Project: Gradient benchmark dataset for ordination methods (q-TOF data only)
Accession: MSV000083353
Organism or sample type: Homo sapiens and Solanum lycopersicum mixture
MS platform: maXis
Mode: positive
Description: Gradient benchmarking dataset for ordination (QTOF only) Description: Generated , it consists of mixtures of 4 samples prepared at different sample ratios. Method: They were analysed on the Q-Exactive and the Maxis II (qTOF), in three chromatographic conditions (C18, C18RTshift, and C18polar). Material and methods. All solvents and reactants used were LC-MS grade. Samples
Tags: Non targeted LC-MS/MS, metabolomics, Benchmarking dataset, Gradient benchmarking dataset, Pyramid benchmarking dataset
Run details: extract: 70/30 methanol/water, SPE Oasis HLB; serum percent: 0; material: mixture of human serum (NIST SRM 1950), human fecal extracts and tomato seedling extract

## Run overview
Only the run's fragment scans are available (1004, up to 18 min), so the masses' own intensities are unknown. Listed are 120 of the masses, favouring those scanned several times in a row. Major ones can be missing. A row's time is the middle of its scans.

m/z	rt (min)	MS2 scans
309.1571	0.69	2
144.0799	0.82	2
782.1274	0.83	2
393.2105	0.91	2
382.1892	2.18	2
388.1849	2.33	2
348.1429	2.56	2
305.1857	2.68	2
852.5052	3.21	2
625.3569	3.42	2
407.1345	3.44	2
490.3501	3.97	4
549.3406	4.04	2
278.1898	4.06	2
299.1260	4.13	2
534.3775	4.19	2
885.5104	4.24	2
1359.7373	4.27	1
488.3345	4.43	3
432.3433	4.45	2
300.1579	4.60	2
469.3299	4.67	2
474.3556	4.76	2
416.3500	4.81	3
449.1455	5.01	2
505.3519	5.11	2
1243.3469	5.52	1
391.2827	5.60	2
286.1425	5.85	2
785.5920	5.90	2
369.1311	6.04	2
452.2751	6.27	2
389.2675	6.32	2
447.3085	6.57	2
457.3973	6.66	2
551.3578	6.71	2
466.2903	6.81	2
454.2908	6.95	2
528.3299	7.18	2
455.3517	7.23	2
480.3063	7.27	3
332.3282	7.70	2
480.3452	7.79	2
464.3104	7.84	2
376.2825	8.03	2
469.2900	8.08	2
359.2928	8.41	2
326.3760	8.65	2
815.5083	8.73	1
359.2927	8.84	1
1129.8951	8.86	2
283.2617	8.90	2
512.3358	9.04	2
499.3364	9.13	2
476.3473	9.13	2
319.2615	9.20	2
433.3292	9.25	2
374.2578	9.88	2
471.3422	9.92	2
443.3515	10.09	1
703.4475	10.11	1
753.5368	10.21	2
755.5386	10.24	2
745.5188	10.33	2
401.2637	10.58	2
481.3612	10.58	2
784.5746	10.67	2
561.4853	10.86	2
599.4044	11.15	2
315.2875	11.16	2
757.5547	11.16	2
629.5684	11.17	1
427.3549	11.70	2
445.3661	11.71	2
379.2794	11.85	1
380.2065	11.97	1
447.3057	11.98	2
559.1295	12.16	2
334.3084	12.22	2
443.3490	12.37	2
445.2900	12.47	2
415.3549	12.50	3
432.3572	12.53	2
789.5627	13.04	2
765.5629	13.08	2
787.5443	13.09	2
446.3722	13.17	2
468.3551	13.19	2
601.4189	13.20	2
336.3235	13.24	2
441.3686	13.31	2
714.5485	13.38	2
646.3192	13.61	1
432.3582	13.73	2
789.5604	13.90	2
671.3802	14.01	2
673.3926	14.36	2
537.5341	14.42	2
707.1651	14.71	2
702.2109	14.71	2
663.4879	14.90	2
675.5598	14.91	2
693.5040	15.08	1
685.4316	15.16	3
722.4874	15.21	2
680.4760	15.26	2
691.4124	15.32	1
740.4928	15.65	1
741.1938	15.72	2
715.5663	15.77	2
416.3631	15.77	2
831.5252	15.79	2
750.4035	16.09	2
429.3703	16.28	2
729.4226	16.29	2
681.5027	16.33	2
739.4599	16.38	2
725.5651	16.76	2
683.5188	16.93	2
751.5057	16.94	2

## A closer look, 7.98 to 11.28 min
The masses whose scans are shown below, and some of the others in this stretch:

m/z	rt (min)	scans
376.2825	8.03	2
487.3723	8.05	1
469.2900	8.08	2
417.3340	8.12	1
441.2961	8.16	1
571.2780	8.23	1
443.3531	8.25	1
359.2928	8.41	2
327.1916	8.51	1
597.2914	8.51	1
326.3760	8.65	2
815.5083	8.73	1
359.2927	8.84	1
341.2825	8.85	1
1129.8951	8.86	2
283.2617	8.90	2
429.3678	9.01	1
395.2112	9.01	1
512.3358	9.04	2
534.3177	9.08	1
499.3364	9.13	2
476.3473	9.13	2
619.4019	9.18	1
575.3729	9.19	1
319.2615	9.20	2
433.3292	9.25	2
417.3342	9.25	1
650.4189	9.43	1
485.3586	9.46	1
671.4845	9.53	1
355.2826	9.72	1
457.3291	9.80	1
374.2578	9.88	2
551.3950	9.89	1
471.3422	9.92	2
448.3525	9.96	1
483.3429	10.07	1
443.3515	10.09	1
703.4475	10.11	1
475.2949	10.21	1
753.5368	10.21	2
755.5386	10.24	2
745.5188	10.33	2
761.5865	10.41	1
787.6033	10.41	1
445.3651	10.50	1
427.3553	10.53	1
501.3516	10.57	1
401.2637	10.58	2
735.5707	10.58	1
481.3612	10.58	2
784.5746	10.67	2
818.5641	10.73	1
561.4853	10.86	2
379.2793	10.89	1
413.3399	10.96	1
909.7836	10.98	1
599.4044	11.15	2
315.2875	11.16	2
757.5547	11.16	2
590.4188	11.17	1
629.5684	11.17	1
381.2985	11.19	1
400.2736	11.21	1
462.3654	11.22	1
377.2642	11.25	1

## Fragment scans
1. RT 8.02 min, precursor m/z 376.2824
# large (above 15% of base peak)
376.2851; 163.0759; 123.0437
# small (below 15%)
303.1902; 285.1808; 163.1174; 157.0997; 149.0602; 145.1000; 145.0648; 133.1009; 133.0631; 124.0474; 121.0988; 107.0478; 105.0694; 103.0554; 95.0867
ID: Low-mass fragments fit 123.0437 C7H7O2+, 105.0694 C8H9+. Ranked ion formulas (unconfirmed): C23H38NO3+ 0.23. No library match.

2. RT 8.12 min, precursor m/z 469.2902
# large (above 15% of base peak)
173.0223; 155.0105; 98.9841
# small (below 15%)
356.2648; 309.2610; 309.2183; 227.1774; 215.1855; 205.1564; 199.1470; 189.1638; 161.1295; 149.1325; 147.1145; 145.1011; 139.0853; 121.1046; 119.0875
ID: A weak lead: LPG O-16:1, C22H45O8P, [M+H]+. Confidence 0.59.
Fragment ions: 309.2183 C15H34O4P+; 199.1470 C15H19+; 189.1638 C14H21+; 155.0105 C3H8O5P+; 149.1325 C11H17+; 145.1011 C11H13+; 98.9841 H4O4P+

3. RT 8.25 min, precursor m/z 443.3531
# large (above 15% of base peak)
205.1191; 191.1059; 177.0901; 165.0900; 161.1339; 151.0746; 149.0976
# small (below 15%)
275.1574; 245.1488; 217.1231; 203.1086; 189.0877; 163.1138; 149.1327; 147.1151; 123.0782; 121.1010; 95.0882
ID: Low-mass fragments fit 149.1327 C11H17+, 121.1010 C9H13+. Ranked ion formulas (unconfirmed): C26H51O3S+ 0.32. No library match.

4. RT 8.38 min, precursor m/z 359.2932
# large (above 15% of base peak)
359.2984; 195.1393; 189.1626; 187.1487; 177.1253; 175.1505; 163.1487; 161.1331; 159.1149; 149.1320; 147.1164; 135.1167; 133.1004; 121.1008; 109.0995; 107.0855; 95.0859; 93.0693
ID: [M+H-H2O]+ of C24H40O3; best candidate, uncertain: Lithocholic acid, CC(CCC(=O)O)C1CCC2C3CCC4CC(O)CCC4(C)C3CCC12C. Confidence 0.58.
Candidates for C24H40O3 [M+H-H2O]+, with the chance of each: Lithocholic acid, CC(CCC(=O)O)C1CCC2C3CCC4CC(O)CCC4(C)C3CCC12C: 0.58; CC(CCC(=O)O)C1CCC2C3CCC4CCCC(O)C4(C)C3CCC12C: 0.04; 7alpha-Hydroxy-5beta-cholan-24-oic Acid, CC(CCC(=O)O)C1CCC2C3C(O)CC4CCCCC4(C)C3CCC12C: 0.03; other: 0.35
Fragment ions: 189.1626 C14H21+; 187.1487 C14H19+; 163.1487 C12H19+; 149.1320 C11H17+; 147.1164 C11H15+; 135.1167 C10H15+; 133.1004 C10H13+; 121.1008 C9H13+; 107.0855 C8H11+; 95.0859 C7H11+; 93.0693 C7H9+

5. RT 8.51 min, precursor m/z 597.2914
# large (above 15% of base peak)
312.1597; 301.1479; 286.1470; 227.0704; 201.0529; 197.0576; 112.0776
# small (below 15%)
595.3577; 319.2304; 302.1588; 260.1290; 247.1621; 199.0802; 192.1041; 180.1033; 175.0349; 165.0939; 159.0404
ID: Ion C36H41N2O6+, likely [M+H]+ of C36H40N2O6; structure open. Confidence 0.82. Class: Benzodioxoles. A better scan would help confirm this.
Candidates for C36H40N2O6 [M+H]+, with the chance of each: O=C(C1C=CC(C=Cc2ccc3c(c2)OCO3)C(C=Cc2ccc3c(c2)OCO3)C1C(=O)N1CCCCC1)N1CCCCC1: 0.06; Pipercyclobutanamide B, O=C(C=CC1C(C=CC=Cc2ccc3c(c2)OCO3)C(C(=O)N2CCCCC2)C1c1ccc2c(c1)OCO2)N1CCCCC1: 0.04; O=C(C=CC1C(C=Cc2ccc3c(c2)OCO3)C(C=Cc2ccc3c(c2)OCO3)C1C(=O)N1CCCCC1)N1CCCCC1: 0.03; O=C(C=CC1C(C=Cc2ccc3c(c2)OCO3)C(C=CC(=O)N2CCCCC2)C1c1ccc2c(c1)OCO2)N1CCCCC1 (in silico): 0.03; other: 0.84
Fragment ions: 312.1597 C19H22NO3+; 302.1588 C14H24NO6+; 286.1470 C20H18N2+•; 227.0704 C14H11O3+; 175.0349 C5H7N2O5+; 159.0404 C5H7N2O4+

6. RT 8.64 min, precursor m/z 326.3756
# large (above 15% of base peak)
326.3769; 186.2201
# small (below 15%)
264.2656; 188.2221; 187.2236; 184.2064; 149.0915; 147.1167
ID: Composition C22H48N+; not identified further. A better scan would help confirm this.

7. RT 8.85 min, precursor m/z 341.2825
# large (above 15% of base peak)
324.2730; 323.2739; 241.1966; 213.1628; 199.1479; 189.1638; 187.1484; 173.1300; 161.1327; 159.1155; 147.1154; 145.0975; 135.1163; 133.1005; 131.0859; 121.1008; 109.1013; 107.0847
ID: Ion C24H37O+, likely [M+H-2H2O]+ of C24H40O3; structure open. Confidence 0.78.
Candidates, with the chance of each: CC(CCC=O)C1CCC2C3C(O)CC4CCCCC4(C)C3CC(O)C12C as [M+H-2H2O]+: 0.06; CC(CCC=O)C1CCC2C3CCC4CC(=O)CCC4(C)C3CCC12C as [M+H-H2O]+: 0.05; Lithocholic acid, CC(CCC(=O)O)C1CCC2C3CCC4CC(O)CCC4(C)C3CCC12C as [M+H-2H2O]+: 0.04; CC(CCC=O)C1CCC2C3CC(O)C4CC(O)CCC4(C)C3CCC12C as [M+H-2H2O]+: 0.03; other: 0.82
Fragment ions: 323.2739 C24H35+; 213.1628 C16H21+; 199.1479 C15H19+; 189.1638 C14H21+; 187.1484 C14H19+; 161.1327 C12H17+; 159.1155 C12H15+; 135.1163 C10H15+; 133.1005 C10H13+; 131.0859 C10H11+; 121.1008 C9H13+; 109.1013 C8H13+; 107.0847 C8H11+

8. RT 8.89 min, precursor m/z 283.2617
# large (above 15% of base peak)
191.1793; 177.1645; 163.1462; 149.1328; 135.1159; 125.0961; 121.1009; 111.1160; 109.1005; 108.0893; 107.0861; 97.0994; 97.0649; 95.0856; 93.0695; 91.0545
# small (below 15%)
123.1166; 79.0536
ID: Ion C18H35O2+, likely [M+H]+ of C18H34O2; structure open. Confidence 0.87. Class: Fatty Acyls.
Fragment ions: 149.1328 C11H17+; 135.1159 C10H15+; 125.0961 C8H13O+; 123.1166 C9H15+; 121.1009 C9H13+; 111.1160 C8H15+; 109.1005 C8H13+; 107.0861 C8H11+; 97.0649 C6H9O+; 95.0856 C7H11+; 93.0695 C7H9+; 91.0545 C7H7+; 79.0536 C6H7+

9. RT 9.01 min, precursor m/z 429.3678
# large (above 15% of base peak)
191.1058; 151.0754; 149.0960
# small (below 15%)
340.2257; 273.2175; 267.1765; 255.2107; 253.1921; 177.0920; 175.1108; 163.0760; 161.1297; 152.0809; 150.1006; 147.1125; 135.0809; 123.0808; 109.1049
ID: Low-mass fragments fit 151.0754 C9H11O2+, 149.0960 C10H13O+, 123.0808 C8H11O+. Ranked ion formulas (unconfirmed): C24H49N2O4+ 0.22. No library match.

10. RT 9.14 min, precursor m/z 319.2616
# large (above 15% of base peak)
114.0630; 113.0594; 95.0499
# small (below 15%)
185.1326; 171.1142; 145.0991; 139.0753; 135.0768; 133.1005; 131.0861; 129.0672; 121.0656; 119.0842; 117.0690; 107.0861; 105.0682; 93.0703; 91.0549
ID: Composition C21H35O2+; not identified further. A better scan would help confirm this. Confidence 0.98.
Fragment ions: 139.0753 C8H11O2+; 133.1005 C10H13+; 131.0861 C10H11+; 117.0690 C9H9+; 113.0594 C6H9O2+; 107.0861 C8H11+; 95.0499 C6H7O+; 93.0703 C7H9+; 91.0549 C7H7+

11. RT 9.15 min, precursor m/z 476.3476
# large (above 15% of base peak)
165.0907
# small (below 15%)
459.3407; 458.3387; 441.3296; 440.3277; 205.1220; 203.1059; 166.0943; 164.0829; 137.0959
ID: Precursor loses 2 H2O to 440.3277. Ranked ion formulas (unconfirmed): C25H51NO5P+ 0.71. The first would be C25H50NO5P as [M+H]+. If C25H51NO5P+: fragments: 458.3387 C25H49NO4P+, 440.3277 C25H47NO3P+, 205.1220 C13H17O2+, 165.0907 C10H13O2+, 137.0959 C9H13O+. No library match.

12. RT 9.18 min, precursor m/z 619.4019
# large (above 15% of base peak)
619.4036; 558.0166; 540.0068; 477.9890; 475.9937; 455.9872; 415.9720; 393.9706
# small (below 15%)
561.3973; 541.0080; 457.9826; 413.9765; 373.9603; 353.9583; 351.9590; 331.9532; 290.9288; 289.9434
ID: Ion formula probably C30H60NaO11+. Some main peaks are unassigned, so the spectrum may be mixed.

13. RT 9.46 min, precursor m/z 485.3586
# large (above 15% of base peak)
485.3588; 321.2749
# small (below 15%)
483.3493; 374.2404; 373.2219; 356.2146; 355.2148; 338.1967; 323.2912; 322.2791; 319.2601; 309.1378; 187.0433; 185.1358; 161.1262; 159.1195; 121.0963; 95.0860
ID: Ion formula probably C29H50NaO4+. This ion alone may not settle the call. Confidence 0.51.
Fragment ions: 485.3588 precursor; 323.2912 C19H40NaO2+; 321.2749 C19H38NaO2+; 319.2601 C19H36NaO2+

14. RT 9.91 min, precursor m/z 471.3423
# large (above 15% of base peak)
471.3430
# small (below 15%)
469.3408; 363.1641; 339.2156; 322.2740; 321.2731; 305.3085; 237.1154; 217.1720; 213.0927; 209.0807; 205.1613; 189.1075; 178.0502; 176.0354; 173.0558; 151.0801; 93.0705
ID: Ion formula probably C28H48NaO4+. A better scan would help confirm this.

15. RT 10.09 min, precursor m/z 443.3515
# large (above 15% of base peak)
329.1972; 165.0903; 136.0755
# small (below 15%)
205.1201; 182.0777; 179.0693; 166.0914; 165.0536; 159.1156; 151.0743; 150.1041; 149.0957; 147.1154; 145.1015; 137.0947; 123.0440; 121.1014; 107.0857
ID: Low-mass fragments fit 149.0957 C10H13O+, 145.1015 C11H13+, 136.0755 C8H10NO+, 123.0440 C7H7O2+. Ranked ion formulas (unconfirmed): C29H47O3+ 0.21. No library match.

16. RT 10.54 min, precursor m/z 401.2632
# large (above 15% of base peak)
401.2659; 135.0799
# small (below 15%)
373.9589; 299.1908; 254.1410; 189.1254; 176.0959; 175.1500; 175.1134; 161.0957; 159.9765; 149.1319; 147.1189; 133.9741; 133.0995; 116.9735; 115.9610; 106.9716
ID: Ion formula probably C23H38NaO4+. A better scan would help confirm this.

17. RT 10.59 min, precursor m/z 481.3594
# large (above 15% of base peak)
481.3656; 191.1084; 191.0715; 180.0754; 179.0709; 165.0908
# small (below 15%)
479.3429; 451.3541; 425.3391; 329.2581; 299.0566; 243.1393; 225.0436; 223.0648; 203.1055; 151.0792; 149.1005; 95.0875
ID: Formula: undetermined. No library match.

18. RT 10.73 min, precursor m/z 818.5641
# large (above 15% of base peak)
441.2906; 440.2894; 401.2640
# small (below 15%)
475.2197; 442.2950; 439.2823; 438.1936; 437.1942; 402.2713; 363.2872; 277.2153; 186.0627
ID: Ion formula probably C45H82NNaO8P+.
Fragment ions: 277.2153 C18H29O2+

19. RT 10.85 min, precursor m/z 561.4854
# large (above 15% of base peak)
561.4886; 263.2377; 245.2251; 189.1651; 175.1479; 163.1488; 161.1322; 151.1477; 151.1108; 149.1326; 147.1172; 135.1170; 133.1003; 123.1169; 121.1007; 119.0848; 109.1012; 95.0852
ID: Composition C36H65O4+; not identified further. Confidence 1.00. Class: Fatty Acyls.
Fragment ions: 561.4886 precursor; 245.2251 C18H29+; 175.1479 C13H19+; 161.1322 C12H17+; 151.1477 C11H19+; 151.1108 C10H15O+; 149.1326 C11H17+; 147.1172 C11H15+; 135.1170 C10H15+; 133.1003 C10H13+; 123.1169 C9H15+; 121.1007 C9H13+; 119.0848 C9H11+; 109.1012 C8H13+; 95.0852 C7H11+

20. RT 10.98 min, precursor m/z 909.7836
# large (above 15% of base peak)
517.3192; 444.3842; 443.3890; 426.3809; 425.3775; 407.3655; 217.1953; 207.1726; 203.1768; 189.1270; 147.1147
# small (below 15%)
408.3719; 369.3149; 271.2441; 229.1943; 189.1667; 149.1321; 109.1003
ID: Ion formula probably C59H105O6+.
Fragment ions: 443.3890 C30H51O2+; 425.3775 C30H49O+; 407.3655 C30H47+; 369.3149 C26H41O+; 229.1943 C17H25+; 217.1953 C16H25+; 189.1270 C13H17O+; 149.1321 C11H17+; 109.1003 C8H13+

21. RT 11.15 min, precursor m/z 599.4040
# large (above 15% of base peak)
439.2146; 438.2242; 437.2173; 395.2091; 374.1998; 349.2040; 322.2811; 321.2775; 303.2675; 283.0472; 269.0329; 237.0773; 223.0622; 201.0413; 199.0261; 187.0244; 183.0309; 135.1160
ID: Low-mass fragments fit 135.1160 C10H15+. Formula: undetermined. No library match.

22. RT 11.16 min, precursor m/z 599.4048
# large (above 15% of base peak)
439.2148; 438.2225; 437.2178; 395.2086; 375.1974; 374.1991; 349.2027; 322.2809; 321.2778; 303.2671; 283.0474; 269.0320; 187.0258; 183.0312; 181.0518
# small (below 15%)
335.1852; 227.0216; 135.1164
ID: Low-mass fragments fit 135.1164 C10H15+. Formula: undetermined. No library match.

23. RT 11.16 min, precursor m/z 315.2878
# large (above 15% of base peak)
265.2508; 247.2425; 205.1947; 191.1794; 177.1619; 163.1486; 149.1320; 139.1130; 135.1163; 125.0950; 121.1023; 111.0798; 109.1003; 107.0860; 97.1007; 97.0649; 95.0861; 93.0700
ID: Ion C19H39O3+, likely [M+H]+ of C19H38O3; structure open. Confidence 0.99.
Fragment ions: 247.2425 C18H31+; 163.1486 C12H19+; 149.1320 C11H17+; 135.1163 C10H15+; 125.0950 C8H13O+; 111.0798 C7H11O+; 109.1003 C8H13+; 107.0860 C8H11+; 97.1007 C7H13+; 97.0649 C6H9O+; 95.0861 C7H11+; 93.0700 C7H9+

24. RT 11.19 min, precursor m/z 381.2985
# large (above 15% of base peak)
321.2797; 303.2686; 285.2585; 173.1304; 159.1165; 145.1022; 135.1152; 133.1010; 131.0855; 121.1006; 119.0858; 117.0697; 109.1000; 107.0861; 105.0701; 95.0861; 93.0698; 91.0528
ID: Ion C23H41O4+, likely [M+H]+ of C23H40O4; structure open. Confidence 0.70.
Fragment ions: 303.2686 C21H35O+; 159.1165 C12H15+; 133.1010 C10H13+; 131.0855 C10H11+; 121.1006 C9H13+; 119.0858 C9H11+; 117.0697 C9H9+; 109.1000 C8H13+; 107.0861 C8H11+; 105.0701 C8H9+; 95.0861 C7H11+; 93.0698 C7H9+

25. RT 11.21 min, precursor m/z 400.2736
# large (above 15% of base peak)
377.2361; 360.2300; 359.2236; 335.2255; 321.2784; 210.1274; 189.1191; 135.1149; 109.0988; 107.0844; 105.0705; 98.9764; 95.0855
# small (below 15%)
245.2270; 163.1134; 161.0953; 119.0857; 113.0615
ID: Low-mass fragments fit 119.0857 C9H11+, 95.0855 C7H11+. Formula: undetermined. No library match.

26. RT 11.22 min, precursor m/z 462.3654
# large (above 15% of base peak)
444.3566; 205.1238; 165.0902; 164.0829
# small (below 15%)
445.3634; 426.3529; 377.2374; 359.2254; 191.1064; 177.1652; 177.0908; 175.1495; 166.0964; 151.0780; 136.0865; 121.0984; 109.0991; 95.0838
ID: Precursor loses H2O to 444.3566. Ranked ion formulas (unconfirmed): C27H48N3O3+ 0.53. The first would be C27H47N3O3 as [M+H]+. If C27H48N3O3+: peaks explained: 444.3566 C27H46N3O2+, 191.1064 C12H15O2+, 177.0908 C11H13O2+, 165.0902 C10H13O2+, 136.0865 C7H10N3+. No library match.

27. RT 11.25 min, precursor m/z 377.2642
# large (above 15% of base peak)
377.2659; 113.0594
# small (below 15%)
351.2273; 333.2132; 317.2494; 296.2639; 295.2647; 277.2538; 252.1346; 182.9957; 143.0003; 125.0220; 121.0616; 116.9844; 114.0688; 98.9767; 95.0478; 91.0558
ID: Ion C21H38NaO4+, likely [M+Na]+ of C21H38O4; structure open. A better scan would help confirm this. Confidence 0.90.
Fragment ions: 377.2659 precursor; 121.0616 C6H10NaO+; 113.0594 C6H9O2+

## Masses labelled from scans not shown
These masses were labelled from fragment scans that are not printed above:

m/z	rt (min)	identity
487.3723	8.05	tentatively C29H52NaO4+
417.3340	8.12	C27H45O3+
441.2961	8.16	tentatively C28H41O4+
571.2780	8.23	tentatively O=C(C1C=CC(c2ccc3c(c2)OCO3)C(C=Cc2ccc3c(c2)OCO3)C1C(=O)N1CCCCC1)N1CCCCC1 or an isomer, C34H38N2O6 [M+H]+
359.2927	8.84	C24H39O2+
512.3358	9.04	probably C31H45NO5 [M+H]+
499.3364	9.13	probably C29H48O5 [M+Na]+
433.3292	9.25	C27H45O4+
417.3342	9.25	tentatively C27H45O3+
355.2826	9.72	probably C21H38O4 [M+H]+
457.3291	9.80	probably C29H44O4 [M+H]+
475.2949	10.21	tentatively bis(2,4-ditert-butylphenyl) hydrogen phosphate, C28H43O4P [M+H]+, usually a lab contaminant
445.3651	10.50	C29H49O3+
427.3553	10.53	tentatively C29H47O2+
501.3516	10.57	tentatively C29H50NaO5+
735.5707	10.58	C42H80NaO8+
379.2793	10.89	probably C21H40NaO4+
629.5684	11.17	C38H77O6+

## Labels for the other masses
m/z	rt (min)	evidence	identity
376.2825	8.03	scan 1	unlabelled
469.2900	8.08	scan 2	tentatively LPG O-16:1, C22H45O8P [M+H]+
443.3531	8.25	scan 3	unlabelled
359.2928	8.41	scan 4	tentatively Lithocholic acid, C24H40O3 [M+H-H2O]+
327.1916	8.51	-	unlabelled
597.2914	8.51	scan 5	probably C36H40N2O6 [M+H]+
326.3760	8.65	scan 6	probably C22H48N+
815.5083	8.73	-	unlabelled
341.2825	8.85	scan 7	probably C24H40O3 [M+H-2H2O]+
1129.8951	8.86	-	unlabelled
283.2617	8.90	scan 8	probably C18H34O2 [M+H]+
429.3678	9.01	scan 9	unlabelled
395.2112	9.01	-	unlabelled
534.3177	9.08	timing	probably [M+Na]+ of the molecule that gives 512.3358 (C31H45NO5)
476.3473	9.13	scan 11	unlabelled
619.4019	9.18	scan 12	tentatively C30H60NaO11+ (the spectrum may be mixed)
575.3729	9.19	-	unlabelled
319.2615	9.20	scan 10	probably C21H35O2+
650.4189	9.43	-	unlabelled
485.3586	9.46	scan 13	tentatively C29H50NaO4+
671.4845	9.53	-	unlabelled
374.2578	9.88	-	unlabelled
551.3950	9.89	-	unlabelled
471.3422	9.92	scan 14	tentatively C28H48NaO4+
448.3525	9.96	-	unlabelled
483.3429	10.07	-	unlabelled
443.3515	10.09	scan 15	unlabelled
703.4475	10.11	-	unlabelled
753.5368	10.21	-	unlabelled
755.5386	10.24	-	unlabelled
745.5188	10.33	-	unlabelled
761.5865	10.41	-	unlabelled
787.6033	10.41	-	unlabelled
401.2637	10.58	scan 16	tentatively C23H38NaO4+
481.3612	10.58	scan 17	unlabelled
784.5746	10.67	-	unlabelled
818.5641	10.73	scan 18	tentatively C45H82NNaO8P+
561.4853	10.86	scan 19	C36H65O4+
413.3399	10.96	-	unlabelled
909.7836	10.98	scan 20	tentatively C59H105O6+
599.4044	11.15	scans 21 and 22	unlabelled
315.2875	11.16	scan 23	probably C19H38O3 [M+H]+
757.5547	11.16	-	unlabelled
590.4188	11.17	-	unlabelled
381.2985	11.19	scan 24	probably C23H40O4 [M+H]+
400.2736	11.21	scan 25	unlabelled
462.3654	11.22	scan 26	unlabelled
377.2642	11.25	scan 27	probably C21H38O4 [M+Na]+

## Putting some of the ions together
- At 9.04 min, 2 masses probably come from one molecule, C31H45NO5: 512.3358 [M+H]+ and 534.3177 [M+Na]+.